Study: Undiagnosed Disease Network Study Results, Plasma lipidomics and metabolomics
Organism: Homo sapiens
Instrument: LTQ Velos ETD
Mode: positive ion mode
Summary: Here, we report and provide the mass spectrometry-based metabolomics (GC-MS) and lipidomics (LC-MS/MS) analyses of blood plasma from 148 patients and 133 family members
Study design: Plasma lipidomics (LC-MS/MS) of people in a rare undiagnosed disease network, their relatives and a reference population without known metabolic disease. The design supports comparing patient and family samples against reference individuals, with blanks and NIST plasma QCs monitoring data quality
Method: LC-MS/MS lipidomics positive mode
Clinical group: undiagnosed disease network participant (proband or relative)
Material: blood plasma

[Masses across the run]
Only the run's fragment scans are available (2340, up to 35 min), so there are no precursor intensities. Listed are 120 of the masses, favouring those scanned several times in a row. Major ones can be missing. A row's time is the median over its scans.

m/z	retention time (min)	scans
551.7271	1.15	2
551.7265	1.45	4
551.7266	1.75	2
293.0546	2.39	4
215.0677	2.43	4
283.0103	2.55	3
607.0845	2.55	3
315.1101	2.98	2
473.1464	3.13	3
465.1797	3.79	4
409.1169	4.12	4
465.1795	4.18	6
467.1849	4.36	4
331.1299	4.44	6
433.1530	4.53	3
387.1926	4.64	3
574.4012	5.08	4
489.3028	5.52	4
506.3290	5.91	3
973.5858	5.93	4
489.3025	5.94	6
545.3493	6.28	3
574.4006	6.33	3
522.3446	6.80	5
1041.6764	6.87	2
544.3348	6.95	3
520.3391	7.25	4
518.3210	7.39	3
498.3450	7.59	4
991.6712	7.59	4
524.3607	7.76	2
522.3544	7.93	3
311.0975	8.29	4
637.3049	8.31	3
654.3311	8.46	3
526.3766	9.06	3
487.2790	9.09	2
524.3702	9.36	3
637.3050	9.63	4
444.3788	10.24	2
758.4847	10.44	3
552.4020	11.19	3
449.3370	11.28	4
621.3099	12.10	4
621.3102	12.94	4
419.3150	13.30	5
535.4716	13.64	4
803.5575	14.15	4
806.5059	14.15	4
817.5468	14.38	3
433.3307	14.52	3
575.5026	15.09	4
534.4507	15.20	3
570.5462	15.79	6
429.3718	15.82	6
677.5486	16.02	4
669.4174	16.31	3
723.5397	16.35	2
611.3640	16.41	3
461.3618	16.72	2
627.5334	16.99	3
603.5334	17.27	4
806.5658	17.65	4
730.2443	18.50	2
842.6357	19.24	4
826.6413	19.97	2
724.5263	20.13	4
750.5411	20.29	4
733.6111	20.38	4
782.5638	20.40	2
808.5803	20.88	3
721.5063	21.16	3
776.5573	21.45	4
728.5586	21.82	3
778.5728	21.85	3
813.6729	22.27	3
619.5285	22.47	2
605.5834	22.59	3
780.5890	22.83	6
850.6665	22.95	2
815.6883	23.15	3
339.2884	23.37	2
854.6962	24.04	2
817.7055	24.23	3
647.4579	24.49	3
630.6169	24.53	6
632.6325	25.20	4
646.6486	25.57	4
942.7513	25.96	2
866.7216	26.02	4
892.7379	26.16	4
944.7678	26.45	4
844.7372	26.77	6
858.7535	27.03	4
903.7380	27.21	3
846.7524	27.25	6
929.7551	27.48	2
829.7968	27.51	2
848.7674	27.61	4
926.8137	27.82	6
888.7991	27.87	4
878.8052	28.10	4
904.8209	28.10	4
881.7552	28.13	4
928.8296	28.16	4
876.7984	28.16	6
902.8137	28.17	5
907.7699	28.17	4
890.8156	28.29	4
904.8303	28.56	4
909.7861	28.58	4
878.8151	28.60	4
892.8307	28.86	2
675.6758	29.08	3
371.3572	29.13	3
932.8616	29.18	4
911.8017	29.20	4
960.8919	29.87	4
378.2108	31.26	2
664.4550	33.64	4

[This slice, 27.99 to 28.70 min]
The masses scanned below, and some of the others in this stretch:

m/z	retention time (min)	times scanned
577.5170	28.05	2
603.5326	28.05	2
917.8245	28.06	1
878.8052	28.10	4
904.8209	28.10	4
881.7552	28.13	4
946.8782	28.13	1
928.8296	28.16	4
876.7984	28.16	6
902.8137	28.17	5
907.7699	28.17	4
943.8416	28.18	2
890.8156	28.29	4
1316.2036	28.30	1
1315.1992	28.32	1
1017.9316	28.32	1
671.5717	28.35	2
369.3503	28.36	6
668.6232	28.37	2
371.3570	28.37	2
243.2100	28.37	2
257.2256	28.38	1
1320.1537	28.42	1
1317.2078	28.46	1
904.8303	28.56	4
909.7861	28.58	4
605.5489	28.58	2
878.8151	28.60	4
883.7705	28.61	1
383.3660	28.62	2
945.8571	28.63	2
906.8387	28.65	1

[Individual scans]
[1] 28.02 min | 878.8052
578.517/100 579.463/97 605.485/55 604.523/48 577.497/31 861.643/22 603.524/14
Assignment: Tentative composition C55H106NO6+. What was isolated is the M+2 isotope of that ion.

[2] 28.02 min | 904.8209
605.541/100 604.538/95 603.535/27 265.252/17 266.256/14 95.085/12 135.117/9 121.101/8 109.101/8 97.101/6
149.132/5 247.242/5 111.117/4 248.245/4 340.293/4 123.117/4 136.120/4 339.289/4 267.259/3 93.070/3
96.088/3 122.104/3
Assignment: Ion formula C57H108NO6+; adduct and structure open. What was isolated is the M+2 isotope of that ion.

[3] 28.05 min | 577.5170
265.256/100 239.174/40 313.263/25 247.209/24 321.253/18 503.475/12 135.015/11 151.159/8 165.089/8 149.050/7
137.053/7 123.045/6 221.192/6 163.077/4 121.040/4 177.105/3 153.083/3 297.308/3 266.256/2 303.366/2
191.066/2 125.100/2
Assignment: Tentative composition C37H69O4+. This scan alone may not settle the call. Much of the strong signal is not assigned to this ion.

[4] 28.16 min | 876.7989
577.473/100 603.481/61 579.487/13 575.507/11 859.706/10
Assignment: Ion formula C55H106NO6+; adduct and structure open.

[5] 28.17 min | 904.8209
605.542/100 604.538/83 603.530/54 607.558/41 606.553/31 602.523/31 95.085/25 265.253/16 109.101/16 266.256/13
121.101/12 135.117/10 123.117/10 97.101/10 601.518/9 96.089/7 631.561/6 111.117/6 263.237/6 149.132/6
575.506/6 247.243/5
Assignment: Ion formula C57H108NO6+; adduct and structure open. What was isolated is the M+2 isotope of that ion.

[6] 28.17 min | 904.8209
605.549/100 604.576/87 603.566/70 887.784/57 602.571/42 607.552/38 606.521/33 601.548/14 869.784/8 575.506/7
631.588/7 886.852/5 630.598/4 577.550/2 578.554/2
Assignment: Tentative composition C57H108NO6+. What was isolated is the M+2 isotope of that ion.

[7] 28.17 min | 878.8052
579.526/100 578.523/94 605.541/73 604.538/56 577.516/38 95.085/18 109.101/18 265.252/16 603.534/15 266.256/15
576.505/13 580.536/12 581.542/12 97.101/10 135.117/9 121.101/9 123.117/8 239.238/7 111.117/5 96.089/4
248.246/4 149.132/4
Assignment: Tentative composition C55H106NO6+. What was isolated is the M+2 isotope of that ion.

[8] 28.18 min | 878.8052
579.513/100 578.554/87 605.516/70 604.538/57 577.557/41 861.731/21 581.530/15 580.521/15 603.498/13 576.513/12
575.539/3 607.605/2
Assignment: Tentative composition C55H106NO6+. What was isolated is the M+2 isotope of that ion.

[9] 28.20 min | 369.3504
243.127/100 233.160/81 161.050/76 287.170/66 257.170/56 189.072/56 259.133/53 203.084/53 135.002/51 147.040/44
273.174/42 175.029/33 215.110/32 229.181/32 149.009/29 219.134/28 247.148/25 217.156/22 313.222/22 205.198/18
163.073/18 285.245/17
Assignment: Ion formula C27H45+; adduct and structure open. This scan alone may not settle the call. Much of the strong signal is not assigned to this ion.

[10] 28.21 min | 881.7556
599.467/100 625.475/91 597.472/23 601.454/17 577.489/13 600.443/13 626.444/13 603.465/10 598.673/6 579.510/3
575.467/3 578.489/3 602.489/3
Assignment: Tentative composition C55H102NaO6+. This scan alone may not settle the call.

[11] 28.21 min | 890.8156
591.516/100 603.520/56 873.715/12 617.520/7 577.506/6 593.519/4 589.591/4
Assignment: Ion formula C56H108NO6+; adduct and structure open.

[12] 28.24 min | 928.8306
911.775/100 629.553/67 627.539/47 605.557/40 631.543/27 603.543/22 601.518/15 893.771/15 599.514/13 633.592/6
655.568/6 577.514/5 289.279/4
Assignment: Ion formula C59H110NO6+; adduct and structure open.

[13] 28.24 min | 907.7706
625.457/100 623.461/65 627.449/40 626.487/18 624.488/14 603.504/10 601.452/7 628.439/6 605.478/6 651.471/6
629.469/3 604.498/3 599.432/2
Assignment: Ion formula C54H103N2O8+; adduct and structure open. This scan alone may not settle the call.
Assigned peaks: m/z 605.478 C37H65O6+ | m/z 623.461 C35H63N2O7+ | m/z 625.457 C35H63NO8+• | m/z 626.487 C35H66N2O7+•

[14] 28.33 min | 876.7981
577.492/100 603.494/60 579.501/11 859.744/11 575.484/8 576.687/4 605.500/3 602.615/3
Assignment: Tentative composition C55H106NO6+. This scan alone may not settle the call. Much of the strong signal is not assigned to this ion.

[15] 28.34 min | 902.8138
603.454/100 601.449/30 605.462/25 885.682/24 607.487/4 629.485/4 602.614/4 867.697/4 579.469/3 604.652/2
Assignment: Tentative composition C57H108NO6+. Much of the strong signal is not assigned to this ion.

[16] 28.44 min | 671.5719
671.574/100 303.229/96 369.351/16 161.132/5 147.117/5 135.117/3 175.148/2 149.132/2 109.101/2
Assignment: A weak lead: CE 18:2, C45H76O2, [M+Na]+.
Assigned peaks: m/z 147.117 C11H15+ | m/z 161.132 C12H17+ | m/z 303.229 C18H32NaO2+ | m/z 369.351 C27H45+ | m/z 671.574 C45H76NaO2+ (precursor)

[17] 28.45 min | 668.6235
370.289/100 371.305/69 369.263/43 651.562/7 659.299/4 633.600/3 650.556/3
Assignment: Tentative composition C45H80NO2+. What was isolated is the M+2 isotope of that ion.

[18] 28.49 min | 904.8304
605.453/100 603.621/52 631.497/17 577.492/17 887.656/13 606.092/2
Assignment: Tentative composition C57H110NO6+. Much of the strong signal is not assigned to this ion.

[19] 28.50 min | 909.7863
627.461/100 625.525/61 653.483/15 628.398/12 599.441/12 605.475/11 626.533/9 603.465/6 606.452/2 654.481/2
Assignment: Likely formula C57H106O6 ([M+Na]+, ion C57H106NaO6+). Likely class: Glycerolipids. This scan alone may not settle the call.
Assigned peaks: m/z 627.461 C37H64NaO6+

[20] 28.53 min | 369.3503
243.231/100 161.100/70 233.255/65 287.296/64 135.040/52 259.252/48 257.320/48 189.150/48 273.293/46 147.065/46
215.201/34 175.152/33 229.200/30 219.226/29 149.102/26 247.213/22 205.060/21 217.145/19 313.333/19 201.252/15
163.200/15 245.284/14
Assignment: Ion formula C27H45+; adduct and structure open. This scan alone may not settle the call. Much of the strong signal is not assigned to this ion.

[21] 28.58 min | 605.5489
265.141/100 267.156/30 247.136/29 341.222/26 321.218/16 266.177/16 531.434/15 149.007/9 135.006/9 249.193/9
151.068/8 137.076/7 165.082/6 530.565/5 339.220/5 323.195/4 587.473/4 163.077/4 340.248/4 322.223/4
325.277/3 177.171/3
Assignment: Tentative composition C39H73O4+.

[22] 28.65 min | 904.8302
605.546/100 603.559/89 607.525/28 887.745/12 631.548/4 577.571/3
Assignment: Appears at about the same time as scan 19, and the two masses fit one molecule, C57H106O6, as [M+Na]+ there and [M+NH4]+ here. The ion is then C57H110NO6+.

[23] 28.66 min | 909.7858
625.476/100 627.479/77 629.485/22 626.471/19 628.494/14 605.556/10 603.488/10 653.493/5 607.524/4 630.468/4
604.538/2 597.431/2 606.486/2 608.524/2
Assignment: Ion formula C57H106NaO6+; adduct and structure open. This scan alone may not settle the call.

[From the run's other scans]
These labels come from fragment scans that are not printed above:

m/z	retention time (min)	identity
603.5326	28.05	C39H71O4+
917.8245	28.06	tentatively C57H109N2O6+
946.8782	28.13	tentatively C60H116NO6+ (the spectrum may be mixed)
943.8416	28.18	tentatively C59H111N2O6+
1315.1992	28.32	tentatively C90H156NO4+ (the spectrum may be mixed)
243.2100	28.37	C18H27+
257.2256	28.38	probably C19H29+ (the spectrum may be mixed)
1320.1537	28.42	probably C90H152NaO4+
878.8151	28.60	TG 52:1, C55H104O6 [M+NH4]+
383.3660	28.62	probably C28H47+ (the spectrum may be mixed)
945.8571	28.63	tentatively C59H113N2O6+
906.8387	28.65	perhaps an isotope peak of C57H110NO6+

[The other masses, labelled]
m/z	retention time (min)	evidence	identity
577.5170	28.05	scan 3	tentatively C37H69O4+ (the spectrum may be mixed)
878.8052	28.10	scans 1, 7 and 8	perhaps an isotope peak of C55H106NO6+
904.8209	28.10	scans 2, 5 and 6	perhaps an isotope peak of C57H108NO6+
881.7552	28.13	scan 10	tentatively C55H102NaO6+
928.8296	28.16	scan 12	probably C59H110NO6+
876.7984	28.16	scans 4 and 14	probably C55H106NO6+
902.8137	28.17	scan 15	tentatively C57H108NO6+ (the spectrum may be mixed)
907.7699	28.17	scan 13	probably C54H103N2O8+
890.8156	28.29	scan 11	probably C56H108NO6+
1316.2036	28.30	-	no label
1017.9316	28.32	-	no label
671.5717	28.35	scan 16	tentatively CE 18:2, C45H76O2 [M+Na]+
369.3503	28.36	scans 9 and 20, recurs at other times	probably C27H45+ (the spectrum may be mixed) (perhaps background, or a peak's tail)
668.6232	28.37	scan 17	perhaps an isotope peak of C45H80NO2+
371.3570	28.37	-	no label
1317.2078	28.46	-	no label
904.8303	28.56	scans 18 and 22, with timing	probably [M+NH4]+ of the molecule that gives 909.7861 (C57H106O6)
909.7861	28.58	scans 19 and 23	probably C57H106O6 [M+Na]+
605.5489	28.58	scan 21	tentatively C39H73O4+
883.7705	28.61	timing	probably [M+Na]+ of the molecule that gives 878.8151 (TG 52:1)

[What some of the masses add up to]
- At 28.58 min, 2 masses probably come from one molecule, C57H106O6: 909.7861 [M+Na]+ and 904.8303 [M+NH4]+.
- At 28.60 min, 2 masses probably come from one molecule, TG 52:1 (C55H104O6): 878.8151 [M+NH4]+ and 883.7705 [M+Na]+.